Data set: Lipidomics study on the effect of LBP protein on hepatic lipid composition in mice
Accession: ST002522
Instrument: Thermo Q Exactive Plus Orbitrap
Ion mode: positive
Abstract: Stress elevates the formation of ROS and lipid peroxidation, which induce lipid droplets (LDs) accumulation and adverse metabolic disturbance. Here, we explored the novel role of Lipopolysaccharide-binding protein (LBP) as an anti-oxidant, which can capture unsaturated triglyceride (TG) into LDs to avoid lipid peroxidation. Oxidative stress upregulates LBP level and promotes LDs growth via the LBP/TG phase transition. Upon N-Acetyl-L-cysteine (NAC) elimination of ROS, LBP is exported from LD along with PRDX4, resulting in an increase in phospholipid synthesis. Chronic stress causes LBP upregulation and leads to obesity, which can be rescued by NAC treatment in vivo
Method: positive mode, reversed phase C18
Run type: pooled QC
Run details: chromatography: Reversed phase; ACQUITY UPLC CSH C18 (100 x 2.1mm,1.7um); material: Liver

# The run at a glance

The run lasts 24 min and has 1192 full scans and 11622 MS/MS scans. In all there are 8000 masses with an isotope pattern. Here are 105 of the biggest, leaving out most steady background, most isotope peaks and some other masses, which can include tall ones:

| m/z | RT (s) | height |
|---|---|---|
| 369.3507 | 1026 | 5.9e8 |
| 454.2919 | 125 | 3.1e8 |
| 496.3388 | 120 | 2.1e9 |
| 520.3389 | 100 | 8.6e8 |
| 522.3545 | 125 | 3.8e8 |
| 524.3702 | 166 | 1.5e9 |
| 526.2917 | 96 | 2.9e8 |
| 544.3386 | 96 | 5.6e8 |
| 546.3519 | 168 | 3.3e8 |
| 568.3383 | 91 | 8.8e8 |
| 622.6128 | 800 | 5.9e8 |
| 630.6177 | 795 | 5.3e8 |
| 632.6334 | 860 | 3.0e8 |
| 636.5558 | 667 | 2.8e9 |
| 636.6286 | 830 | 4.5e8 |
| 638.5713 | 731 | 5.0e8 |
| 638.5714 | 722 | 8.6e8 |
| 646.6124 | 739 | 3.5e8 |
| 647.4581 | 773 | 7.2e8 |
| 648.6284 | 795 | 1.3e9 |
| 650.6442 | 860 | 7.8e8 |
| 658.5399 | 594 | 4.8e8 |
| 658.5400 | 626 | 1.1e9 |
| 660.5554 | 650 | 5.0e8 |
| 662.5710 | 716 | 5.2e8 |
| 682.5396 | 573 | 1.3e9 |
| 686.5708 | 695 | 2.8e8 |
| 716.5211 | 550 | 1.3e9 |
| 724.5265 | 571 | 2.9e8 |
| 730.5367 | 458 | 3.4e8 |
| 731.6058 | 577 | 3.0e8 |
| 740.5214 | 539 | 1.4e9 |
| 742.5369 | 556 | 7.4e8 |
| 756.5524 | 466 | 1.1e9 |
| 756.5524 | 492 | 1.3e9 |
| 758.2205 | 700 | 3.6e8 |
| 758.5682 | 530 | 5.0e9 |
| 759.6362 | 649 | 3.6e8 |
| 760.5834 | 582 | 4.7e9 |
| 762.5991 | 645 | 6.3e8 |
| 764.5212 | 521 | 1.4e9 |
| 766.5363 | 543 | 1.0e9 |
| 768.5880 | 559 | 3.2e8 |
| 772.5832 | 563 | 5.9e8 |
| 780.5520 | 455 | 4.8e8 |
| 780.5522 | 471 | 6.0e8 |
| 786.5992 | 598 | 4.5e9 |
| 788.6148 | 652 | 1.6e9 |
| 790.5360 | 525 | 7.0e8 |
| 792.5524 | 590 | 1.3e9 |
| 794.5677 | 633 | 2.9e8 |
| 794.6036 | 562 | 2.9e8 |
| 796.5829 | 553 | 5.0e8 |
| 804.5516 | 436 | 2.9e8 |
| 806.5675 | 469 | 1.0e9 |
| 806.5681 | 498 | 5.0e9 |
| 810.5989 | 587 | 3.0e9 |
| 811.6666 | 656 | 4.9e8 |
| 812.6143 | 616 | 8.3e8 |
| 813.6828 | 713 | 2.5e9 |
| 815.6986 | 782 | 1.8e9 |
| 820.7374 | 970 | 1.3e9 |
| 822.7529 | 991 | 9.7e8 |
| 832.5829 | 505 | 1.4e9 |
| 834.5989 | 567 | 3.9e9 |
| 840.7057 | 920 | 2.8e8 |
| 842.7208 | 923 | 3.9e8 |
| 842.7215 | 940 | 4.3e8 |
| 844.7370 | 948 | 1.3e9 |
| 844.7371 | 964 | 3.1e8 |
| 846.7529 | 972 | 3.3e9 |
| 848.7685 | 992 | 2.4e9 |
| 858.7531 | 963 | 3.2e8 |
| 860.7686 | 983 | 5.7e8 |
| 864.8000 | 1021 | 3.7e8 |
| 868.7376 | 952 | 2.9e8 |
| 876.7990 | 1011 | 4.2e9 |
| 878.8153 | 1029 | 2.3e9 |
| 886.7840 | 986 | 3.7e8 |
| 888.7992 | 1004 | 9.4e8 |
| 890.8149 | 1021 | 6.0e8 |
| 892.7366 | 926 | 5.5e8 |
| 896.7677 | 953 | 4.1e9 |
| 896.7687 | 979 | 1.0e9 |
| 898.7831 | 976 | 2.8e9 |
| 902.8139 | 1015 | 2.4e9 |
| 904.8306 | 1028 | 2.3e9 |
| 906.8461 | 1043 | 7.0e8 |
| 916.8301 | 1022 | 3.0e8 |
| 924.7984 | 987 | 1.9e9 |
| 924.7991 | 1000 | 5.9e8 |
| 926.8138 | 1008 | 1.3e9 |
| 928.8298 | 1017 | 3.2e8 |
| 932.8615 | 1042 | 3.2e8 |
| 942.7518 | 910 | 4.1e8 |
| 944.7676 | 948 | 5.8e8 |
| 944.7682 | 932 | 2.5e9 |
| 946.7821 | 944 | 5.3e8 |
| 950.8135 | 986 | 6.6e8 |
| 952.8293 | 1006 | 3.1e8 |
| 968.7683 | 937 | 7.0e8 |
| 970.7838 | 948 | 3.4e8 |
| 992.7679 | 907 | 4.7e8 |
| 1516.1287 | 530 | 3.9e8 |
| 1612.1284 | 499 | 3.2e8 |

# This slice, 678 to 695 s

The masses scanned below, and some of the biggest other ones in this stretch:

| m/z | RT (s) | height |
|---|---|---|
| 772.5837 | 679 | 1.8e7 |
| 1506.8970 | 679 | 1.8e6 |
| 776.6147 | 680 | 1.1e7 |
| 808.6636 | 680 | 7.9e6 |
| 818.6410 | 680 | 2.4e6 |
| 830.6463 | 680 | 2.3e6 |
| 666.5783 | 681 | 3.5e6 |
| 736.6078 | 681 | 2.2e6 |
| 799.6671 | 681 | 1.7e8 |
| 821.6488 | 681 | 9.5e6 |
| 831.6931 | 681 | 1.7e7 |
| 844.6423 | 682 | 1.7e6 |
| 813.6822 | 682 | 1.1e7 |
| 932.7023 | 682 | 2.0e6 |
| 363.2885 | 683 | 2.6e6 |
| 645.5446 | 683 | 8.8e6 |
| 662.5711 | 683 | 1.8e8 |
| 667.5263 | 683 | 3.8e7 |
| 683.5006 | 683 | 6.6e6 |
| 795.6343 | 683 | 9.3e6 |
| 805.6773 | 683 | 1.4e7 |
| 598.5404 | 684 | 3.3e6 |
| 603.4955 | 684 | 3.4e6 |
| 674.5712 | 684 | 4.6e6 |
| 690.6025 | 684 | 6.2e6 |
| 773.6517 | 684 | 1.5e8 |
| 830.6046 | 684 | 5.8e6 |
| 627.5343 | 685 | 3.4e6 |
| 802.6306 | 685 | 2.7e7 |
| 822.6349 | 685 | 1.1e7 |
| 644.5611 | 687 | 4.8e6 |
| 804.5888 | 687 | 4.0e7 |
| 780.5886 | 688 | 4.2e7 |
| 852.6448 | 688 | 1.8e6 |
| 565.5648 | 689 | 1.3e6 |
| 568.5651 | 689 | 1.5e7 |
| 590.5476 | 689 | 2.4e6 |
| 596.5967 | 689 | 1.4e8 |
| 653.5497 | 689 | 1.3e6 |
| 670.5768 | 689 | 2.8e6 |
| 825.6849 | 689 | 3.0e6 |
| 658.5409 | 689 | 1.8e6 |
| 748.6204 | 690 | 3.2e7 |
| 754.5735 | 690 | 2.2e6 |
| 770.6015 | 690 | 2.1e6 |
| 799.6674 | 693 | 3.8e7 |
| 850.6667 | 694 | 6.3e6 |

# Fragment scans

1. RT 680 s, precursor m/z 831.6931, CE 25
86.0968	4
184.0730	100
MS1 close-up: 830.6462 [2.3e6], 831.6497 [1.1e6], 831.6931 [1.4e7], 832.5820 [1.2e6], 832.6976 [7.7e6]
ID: Tentative composition C47H96N2O7P+. This ion alone may not settle the call. (p = 0.74).
Annotated peaks: m/z 86.0968 C5H12N+; m/z 184.0730 C5H15NO4P+

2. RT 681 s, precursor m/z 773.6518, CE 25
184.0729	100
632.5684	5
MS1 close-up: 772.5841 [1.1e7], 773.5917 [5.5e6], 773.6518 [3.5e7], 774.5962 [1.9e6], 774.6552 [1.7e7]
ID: [M+H]+ of SM 39:1;O2, C44H89N2O6P. (p = 0.97).
Annotated peaks: m/z 184.0729 C5H15NO4P+

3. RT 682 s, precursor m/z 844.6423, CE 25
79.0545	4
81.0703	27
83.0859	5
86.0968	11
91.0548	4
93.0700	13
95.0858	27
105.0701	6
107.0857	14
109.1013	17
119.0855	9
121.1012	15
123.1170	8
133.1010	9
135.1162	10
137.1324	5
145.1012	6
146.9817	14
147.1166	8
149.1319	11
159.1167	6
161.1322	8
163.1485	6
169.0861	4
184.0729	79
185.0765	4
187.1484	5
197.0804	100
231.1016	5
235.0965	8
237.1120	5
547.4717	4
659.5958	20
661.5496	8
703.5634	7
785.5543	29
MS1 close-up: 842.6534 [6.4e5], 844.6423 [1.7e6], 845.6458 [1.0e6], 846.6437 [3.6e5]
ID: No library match. Formula: undetermined. Low-mass fragments fit 163.1485 C12H19+, 161.1322 C12H17+, 159.1167 C12H15+, 147.1166 C11H15+, 145.1012 C11H13+, 137.1324 C10H17+, 133.1010 C10H13+, 123.1170 C9H15+, 121.1012 C9H13+, 119.0855 C9H11+, 109.1013 C8H13+, 107.0857 C8H11+, 105.0701 C8H9+, 95.0858 C7H11+, 93.0700 C7H9+, 86.0968 C5H12N+, 81.0703 C6H9+.

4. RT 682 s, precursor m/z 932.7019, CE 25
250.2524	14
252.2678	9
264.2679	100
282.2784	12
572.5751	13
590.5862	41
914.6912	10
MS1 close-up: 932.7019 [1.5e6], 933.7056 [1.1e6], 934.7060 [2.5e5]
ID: Tentatively the lipid Hex2Cer 39:1;O2 (C51H97NO13, [M+H]+). (p = 0.62).
Annotated peaks: m/z 250.2524 C17H32N+; m/z 264.2679 C18H34N+; m/z 282.2784 C18H36NO+; m/z 572.5751 C39H74NO+; m/z 590.5862 C39H76NO2+; m/z 914.6912 C51H96NO12+ (loss of H2O)

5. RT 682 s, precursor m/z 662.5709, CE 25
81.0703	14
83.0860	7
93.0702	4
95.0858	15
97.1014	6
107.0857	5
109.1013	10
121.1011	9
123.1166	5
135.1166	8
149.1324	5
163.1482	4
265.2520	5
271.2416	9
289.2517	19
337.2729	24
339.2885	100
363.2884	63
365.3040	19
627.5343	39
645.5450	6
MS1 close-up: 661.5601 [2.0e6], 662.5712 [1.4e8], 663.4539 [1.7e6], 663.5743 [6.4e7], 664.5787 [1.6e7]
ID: Fragments are those of a diacylglycerol. Mass fits DG 18:1_20:3, C41H72O5, as [M+NH4]+.
Annotated peaks: m/z 81.0703 C6H9+; m/z 83.0860 C6H11+; m/z 93.0702 C7H9+; m/z 95.0858 C7H11+; m/z 97.1014 C7H13+; m/z 107.0857 C8H11+; m/z 109.1013 C8H13+; m/z 121.1011 C9H13+; m/z 123.1166 C9H15+; m/z 135.1166 C10H15+; m/z 149.1324 C11H17+; m/z 163.1482 C12H19+; m/z 265.2520 C18H33O+; m/z 271.2416 C20H31+; m/z 337.2729 C21H37O3+; m/z 339.2885 C21H39O3+; m/z 363.2884 C23H39O3+; m/z 627.5343 C41H71O4+ (loss of H2O + NH3); m/z 645.5450 C41H73O5+ (loss of NH3)

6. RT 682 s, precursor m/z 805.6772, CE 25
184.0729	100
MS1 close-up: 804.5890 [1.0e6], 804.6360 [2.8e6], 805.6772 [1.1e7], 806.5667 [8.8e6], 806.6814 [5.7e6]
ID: Ion C45H94N2O7P+, likely [M+H]+ of C45H93N2O7P; structure open. (p = 0.84).
Annotated peaks: m/z 184.0729 C5H15NO4P+

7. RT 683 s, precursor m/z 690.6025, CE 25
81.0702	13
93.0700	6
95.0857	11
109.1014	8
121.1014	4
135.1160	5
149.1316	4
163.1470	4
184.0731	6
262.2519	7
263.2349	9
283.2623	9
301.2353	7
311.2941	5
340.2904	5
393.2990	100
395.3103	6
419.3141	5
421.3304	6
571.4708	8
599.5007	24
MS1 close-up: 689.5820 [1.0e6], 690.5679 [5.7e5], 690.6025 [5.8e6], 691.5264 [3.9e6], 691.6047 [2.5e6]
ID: Tentative composition C43H80NO5+.
Annotated peaks: m/z 81.0702 C6H9+; m/z 93.0700 C7H9+; m/z 95.0857 C7H11+; m/z 109.1014 C8H13+; m/z 121.1014 C9H13+; m/z 311.2941 C20H39O2+; m/z 393.2990 C24H41O4+; m/z 421.3304 C26H45O4+

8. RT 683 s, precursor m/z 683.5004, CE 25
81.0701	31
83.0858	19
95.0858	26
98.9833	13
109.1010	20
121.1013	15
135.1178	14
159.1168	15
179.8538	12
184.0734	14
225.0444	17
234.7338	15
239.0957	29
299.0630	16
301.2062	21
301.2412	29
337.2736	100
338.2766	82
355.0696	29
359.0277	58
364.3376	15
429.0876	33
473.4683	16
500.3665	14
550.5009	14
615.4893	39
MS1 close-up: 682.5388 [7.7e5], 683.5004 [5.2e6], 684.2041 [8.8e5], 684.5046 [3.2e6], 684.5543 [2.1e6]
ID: Comes out with scan 5, and together they fit one molecule, C41H72O5, as [M+NH4]+ there and [M+K]+ here. Without that clue: Tentative composition C39H72O7P+. This scan alone may not settle the call.

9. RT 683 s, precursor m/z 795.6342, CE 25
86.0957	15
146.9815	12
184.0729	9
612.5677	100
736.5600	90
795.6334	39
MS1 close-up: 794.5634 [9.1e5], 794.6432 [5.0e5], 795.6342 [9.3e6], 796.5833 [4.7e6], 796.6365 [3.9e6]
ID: Comes out with scan 2, and together they fit one molecule, C44H89N2O6P, as [M+H]+ there and [M+Na]+ here. So this ion is probably C44H89N2NaO6P+.
Annotated peaks: m/z 86.0957 C5H12N+; m/z 146.9815 C2H5NaO4P+; m/z 612.5677 C39H75NNaO2+; m/z 736.5600 C41H80NNaO6P+ (loss of C3H9N); m/z 795.6334 C44H89N2NaO6P+ (precursor)

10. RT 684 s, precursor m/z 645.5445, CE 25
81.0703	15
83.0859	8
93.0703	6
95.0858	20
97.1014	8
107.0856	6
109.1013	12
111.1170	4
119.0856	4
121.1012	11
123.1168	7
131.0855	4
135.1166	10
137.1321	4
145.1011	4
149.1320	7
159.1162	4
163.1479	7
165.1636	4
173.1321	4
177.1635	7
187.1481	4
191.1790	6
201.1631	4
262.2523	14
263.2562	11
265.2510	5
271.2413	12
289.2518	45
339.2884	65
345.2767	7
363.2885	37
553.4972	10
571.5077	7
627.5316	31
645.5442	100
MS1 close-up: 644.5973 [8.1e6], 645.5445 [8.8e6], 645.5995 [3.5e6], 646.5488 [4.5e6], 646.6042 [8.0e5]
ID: Comes out with scan 5, and together they fit one molecule, C41H72O5, as [M+NH4]+ there and [M+H]+ here. That would make the ion C41H73O5+.
Annotated peaks: m/z 81.0703 C6H9+; m/z 83.0859 C6H11+; m/z 93.0703 C7H9+; m/z 95.0858 C7H11+; m/z 97.1014 C7H13+; m/z 107.0856 C8H11+; m/z 109.1013 C8H13+; m/z 111.1170 C8H15+; m/z 119.0856 C9H11+; m/z 121.1012 C9H13+; m/z 123.1168 C9H15+; m/z 131.0855 C10H11+; m/z 135.1166 C10H15+; m/z 137.1321 C10H17+; m/z 145.1011 C11H13+; m/z 149.1320 C11H17+; m/z 159.1162 C12H15+; m/z 163.1479 C12H19+; m/z 165.1636 C12H21+; m/z 173.1321 C13H17+; m/z 177.1635 C13H21+; m/z 187.1481 C14H19+; m/z 191.1790 C14H23+; m/z 289.2518 C20H33O+; m/z 363.2885 C23H39O3+; m/z 553.4972 C38H65O2+ (loss of C3H8O3); m/z 571.5077 C38H67O3+ (loss of C3H6O2); m/z 645.5442 C41H73O5+ (precursor)

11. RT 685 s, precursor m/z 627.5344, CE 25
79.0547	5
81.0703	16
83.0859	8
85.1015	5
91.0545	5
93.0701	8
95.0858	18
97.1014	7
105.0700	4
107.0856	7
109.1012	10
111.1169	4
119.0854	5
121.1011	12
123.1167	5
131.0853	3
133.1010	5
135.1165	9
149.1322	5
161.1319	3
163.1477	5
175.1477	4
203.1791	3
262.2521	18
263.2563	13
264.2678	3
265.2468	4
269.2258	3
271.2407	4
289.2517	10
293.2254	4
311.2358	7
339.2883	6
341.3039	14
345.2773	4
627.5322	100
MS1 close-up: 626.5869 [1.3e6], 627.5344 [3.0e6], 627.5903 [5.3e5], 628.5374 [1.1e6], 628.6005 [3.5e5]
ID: Tentative composition C41H71O4+. This scan alone may not settle the call. (p = 0.85).
Annotated peaks: m/z 79.0547 C6H7+; m/z 81.0703 C6H9+; m/z 83.0859 C6H11+; m/z 85.1015 C6H13+; m/z 91.0545 C7H7+; m/z 93.0701 C7H9+; m/z 95.0858 C7H11+; m/z 97.1014 C7H13+; m/z 105.0700 C8H9+; m/z 107.0856 C8H11+; m/z 109.1012 C8H13+; m/z 111.1169 C8H15+; m/z 119.0854 C9H11+; m/z 121.1011 C9H13+; m/z 123.1167 C9H15+; m/z 131.0853 C10H11+; m/z 133.1010 C10H13+; m/z 135.1165 C10H15+; m/z 149.1322 C11H17+; m/z 161.1319 C12H17+; m/z 163.1477 C12H19+; m/z 175.1477 C13H19+; m/z 203.1791 C15H23+; m/z 269.2258 C20H29+; m/z 627.5322 C41H71O4+ (precursor)

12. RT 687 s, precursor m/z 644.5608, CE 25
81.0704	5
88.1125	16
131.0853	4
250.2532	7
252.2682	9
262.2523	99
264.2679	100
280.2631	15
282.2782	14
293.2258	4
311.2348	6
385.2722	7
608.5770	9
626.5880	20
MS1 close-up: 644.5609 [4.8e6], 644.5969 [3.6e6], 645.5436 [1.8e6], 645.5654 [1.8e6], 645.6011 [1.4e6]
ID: Tentative composition C41H74NO4+. This scan alone may not settle the call. (p = 0.88).
Annotated peaks: m/z 81.0704 C6H9+; m/z 131.0853 C10H11+; m/z 250.2532 C17H32N+; m/z 252.2682 C17H34N+; m/z 262.2523 C18H32N+; m/z 264.2679 C18H34N+; m/z 280.2631 C18H34NO+; m/z 293.2258 C22H29+

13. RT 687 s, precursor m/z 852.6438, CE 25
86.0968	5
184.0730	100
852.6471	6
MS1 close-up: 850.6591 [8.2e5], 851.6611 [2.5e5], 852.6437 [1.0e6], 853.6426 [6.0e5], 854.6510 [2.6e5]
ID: Tentative composition C49H91NO8P+. (p = 0.83).
Annotated peaks: m/z 86.0968 C5H12N+; m/z 184.0730 C5H15NO4P+; m/z 852.6471 C49H91NO8P+ (precursor)

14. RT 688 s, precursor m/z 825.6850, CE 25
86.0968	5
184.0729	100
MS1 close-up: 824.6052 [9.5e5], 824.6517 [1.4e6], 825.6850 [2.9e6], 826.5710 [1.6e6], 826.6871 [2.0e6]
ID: Tentatively the lipid SM 43:3;O2 (C48H93N2O6P, [M+H]+). (p = 0.66).
Annotated peaks: m/z 86.0968 C5H12N+; m/z 184.0729 C5H15NO4P+

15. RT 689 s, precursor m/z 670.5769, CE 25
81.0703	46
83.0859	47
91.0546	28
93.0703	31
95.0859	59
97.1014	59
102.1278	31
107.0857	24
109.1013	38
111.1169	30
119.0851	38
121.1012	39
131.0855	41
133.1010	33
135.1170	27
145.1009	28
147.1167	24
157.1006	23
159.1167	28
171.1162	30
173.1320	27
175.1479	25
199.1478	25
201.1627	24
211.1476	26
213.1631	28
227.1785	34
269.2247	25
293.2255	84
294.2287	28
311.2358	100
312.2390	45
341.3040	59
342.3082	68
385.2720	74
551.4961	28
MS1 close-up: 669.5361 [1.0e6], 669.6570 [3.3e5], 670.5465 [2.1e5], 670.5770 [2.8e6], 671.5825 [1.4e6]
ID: Tentative composition C43H76NO4+. (p = 0.55).
Annotated peaks: m/z 81.0703 C6H9+; m/z 83.0859 C6H11+; m/z 91.0546 C7H7+; m/z 93.0703 C7H9+; m/z 95.0859 C7H11+; m/z 97.1014 C7H13+; m/z 107.0857 C8H11+; m/z 109.1013 C8H13+; m/z 111.1169 C8H15+; m/z 119.0851 C9H11+; m/z 121.1012 C9H13+; m/z 131.0855 C10H11+; m/z 133.1010 C10H13+; m/z 135.1170 C10H15+; m/z 145.1009 C11H13+; m/z 147.1167 C11H15+; m/z 157.1006 C12H13+; m/z 159.1167 C12H15+; m/z 171.1162 C13H15+; m/z 173.1320 C13H17+; m/z 175.1479 C13H19+; m/z 199.1478 C15H19+; m/z 211.1476 C16H19+

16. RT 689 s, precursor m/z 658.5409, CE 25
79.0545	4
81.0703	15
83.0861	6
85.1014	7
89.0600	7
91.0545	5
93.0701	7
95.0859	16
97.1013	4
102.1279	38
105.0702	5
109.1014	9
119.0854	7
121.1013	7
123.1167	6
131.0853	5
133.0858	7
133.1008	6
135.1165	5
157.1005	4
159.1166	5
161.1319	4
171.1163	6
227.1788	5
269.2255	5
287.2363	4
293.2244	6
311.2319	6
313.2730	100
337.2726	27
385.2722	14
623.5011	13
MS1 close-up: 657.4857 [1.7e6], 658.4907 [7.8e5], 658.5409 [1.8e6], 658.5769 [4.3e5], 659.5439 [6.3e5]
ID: Composition C41H72NO5+; not identified further. (p = 1.00). Class: Glycerolipids.
Annotated peaks: m/z 79.0545 C6H7+; m/z 81.0703 C6H9+; m/z 83.0861 C6H11+; m/z 85.1014 C6H13+; m/z 91.0545 C7H7+; m/z 93.0701 C7H9+; m/z 95.0859 C7H11+; m/z 97.1013 C7H13+; m/z 105.0702 C8H9+; m/z 109.1014 C8H13+; m/z 119.0854 C9H11+; m/z 121.1013 C9H13+; m/z 123.1167 C9H15+; m/z 131.0853 C10H11+; m/z 133.1008 C10H13+; m/z 135.1165 C10H15+; m/z 157.1005 C12H13+; m/z 159.1166 C12H15+; m/z 161.1319 C12H17+; m/z 171.1163 C13H15+; m/z 227.1788 C17H23+; m/z 287.2363 C20H31O+; m/z 313.2730 C19H37O3+

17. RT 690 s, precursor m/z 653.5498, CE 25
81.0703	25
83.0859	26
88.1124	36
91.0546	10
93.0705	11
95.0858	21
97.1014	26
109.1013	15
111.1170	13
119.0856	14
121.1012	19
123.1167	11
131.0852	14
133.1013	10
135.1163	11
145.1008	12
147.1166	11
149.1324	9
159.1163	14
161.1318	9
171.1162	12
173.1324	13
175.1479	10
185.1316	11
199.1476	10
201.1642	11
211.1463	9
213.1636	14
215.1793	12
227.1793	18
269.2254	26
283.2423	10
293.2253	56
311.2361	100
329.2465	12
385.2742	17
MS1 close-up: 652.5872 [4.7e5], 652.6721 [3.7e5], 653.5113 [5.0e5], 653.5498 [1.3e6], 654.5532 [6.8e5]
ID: Tentative composition C43H73O4+. (p = 0.88).
Annotated peaks: m/z 81.0703 C6H9+; m/z 83.0859 C6H11+; m/z 91.0546 C7H7+; m/z 93.0705 C7H9+; m/z 95.0858 C7H11+; m/z 97.1014 C7H13+; m/z 109.1013 C8H13+; m/z 111.1170 C8H15+; m/z 119.0856 C9H11+; m/z 121.1012 C9H13+; m/z 123.1167 C9H15+; m/z 131.0852 C10H11+; m/z 133.1013 C10H13+; m/z 135.1163 C10H15+; m/z 145.1008 C11H13+; m/z 147.1166 C11H15+; m/z 149.1324 C11H17+; m/z 159.1163 C12H15+; m/z 161.1318 C12H17+; m/z 171.1162 C13H15+; m/z 173.1324 C13H17+; m/z 175.1479 C13H19+; m/z 199.1476 C15H19+; m/z 201.1642 C15H21+; m/z 213.1636 C16H21+; m/z 215.1793 C16H23+; m/z 227.1793 C17H23+; m/z 283.2423 C21H31+; m/z 311.2361 C22H31O+; m/z 385.2742 C25H37O3+

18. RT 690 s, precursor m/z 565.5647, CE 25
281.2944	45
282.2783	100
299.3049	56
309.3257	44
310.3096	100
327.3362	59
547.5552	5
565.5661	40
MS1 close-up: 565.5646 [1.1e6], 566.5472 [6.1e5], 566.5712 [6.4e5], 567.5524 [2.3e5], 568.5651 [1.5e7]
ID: Composition C36H73N2O2+; not identified further. (p = 1.00).
Annotated peaks: m/z 281.2944 C18H37N2+; m/z 299.3049 C18H39N2O+; m/z 309.3257 C20H41N2+; m/z 327.3362 C20H43N2O+; m/z 547.5552 C36H71N2O+ (loss of H2O); m/z 565.5661 C36H73N2O2+ (precursor)

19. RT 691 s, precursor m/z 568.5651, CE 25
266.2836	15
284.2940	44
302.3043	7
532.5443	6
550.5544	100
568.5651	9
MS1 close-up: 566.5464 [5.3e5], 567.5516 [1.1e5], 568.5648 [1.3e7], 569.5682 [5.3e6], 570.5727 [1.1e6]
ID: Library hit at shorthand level: Cer 36:0;O2 | C36H73NO3 | [M+H]+.
Annotated peaks: m/z 266.2836 C18H36N+; m/z 532.5443 C36H70NO+ (loss of 2 H2O); m/z 550.5544 C36H72NO2+ (loss of H2O); m/z 568.5651 C36H74NO3+ (precursor)

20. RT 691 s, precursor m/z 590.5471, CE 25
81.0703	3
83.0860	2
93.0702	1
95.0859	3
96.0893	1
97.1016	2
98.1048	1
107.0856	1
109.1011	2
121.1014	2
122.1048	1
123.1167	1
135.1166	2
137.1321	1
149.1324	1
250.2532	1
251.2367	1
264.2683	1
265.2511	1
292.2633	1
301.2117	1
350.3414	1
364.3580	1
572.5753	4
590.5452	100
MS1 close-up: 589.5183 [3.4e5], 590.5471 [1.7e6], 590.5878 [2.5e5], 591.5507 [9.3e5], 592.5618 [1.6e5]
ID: Appears at about the same time as scan 19, and together they fit one molecule, C36H73NO3, as [M+H]+ there and [M+Na]+ here. Without that clue: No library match. Formula: undetermined. Low-mass fragments fit 149.1324 C11H17+, 137.1321 C10H17+, 135.1166 C10H15+, 123.1167 C9H15+, 121.1014 C9H13+, 109.1011 C8H13+, 107.0856 C8H11+, 97.1016 C7H13+, 95.0859 C7H11+, 93.0702 C7H9+, 83.0860 C6H11+, 81.0703 C6H9+.

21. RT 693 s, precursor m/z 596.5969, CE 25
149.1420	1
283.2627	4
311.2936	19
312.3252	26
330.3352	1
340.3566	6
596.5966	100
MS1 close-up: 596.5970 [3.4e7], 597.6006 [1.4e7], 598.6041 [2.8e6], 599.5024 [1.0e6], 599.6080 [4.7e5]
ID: Composition C38H78NO3+; not identified further. (p = 1.00).
Annotated peaks: m/z 283.2627 C18H35O2+; m/z 311.2936 C20H39O2+; m/z 340.3566 C22H46NO+; m/z 596.5966 C38H78NO3+ (precursor)

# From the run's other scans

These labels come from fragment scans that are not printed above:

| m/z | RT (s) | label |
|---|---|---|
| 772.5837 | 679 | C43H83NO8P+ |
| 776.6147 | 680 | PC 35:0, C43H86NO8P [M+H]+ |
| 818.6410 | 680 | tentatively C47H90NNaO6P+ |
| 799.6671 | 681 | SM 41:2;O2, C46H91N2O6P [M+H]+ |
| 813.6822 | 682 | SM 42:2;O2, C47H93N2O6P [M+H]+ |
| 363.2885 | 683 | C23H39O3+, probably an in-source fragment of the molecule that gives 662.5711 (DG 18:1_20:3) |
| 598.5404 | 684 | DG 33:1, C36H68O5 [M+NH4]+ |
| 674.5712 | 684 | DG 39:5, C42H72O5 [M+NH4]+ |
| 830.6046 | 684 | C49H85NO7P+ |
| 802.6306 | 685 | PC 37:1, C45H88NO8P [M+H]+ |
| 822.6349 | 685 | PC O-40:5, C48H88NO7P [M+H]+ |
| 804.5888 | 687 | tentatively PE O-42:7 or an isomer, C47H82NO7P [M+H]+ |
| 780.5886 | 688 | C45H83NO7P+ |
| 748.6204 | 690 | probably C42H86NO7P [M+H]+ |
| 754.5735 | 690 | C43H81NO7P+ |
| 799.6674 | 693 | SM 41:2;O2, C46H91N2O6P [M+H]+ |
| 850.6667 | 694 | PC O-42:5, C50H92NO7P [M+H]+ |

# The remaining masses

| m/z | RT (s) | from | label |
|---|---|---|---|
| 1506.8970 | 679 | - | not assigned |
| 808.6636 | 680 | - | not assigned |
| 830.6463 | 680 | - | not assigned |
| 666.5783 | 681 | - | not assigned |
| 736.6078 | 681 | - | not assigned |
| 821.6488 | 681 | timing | probably [M+Na]+ of the molecule that gives 799.6671 (SM 41:2;O2) |
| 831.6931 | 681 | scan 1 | tentatively C47H96N2O7P+ |
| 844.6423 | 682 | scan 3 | not assigned |
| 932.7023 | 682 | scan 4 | tentatively Hex2Cer 39:1;O2, C51H97NO13 [M+H]+ |
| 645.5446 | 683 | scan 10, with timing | probably [M+H]+ of the molecule that gives 662.5711 (DG 18:1_20:3) |
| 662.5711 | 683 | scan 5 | DG 18:1_20:3, C41H72O5 [M+NH4]+ |
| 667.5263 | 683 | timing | probably [M+Na]+ of the molecule that gives 662.5711 (DG 18:1_20:3) |
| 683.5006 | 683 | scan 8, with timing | tentatively C39H72O7P+, though it may just be [M+K]+ of the molecule that gives 662.5711 (DG 18:1_20:3) |
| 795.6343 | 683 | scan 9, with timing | probably [M+Na]+ of the molecule that gives 773.6517 (SM 39:1;O2) |
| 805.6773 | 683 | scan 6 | probably C45H93N2O7P [M+H]+ |
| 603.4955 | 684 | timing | probably [M+Na]+ of the molecule that gives 598.5404 (DG 33:1) |
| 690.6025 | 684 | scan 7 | tentatively C43H80NO5+ |
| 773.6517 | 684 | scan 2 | SM 39:1;O2, C44H89N2O6P [M+H]+ |
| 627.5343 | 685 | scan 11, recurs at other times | tentatively C41H71O4+ (perhaps background, or a peak's tail) |
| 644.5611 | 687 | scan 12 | tentatively C41H74NO4+ |
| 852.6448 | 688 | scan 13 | tentatively C49H91NO8P+ |
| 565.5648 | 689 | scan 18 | C36H73N2O2+ |
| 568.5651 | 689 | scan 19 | putatively Cer 36:0;O2, C36H73NO3 [M+H]+ |
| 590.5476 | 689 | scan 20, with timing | probably [M+Na]+ of the molecule that gives 568.5651 (putatively Cer 36:0;O2) |
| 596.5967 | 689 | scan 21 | C38H78NO3+ |
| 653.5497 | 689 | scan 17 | tentatively C43H73O4+ |
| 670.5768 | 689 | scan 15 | tentatively C43H76NO4+ |
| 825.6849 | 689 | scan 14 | tentatively SM 43:3;O2, C48H93N2O6P [M+H]+ |
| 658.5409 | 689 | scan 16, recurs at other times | C41H72NO5+ (perhaps background, or a peak's tail) |
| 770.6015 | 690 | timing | probably [M+Na]+ of the molecule that gives 748.6204 (C42H86NO7P) |

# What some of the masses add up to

- At 681 s, 2 masses probably come from one molecule, SM 41:2;O2 (C46H91N2O6P): 799.6671 [M+H]+ and 821.6488 [M+Na]+.
- At 683 s, 4 masses probably come from one molecule, DG 18:1_20:3 (C41H72O5): 662.5711 [M+NH4]+, 645.5446 [M+H]+, 667.5263 [M+Na]+ and 363.2885 fragment.
- At 684 s, 2 masses probably come from one molecule, SM 39:1;O2 (C44H89N2O6P): 773.6517 [M+H]+ and 795.6343 [M+Na]+.
- At 684 s, 2 masses probably come from one molecule, DG 33:1 (C36H68O5): 598.5404 [M+NH4]+ and 603.4955 [M+Na]+.
- At 689 s, 2 masses probably come from one molecule, putatively Cer 36:0;O2 (C36H73NO3): 568.5651 [M+H]+ and 590.5476 [M+Na]+.
- At 690 s, 2 masses probably come from one molecule, C42H86NO7P: 748.6204 [M+H]+ and 770.6015 [M+Na]+.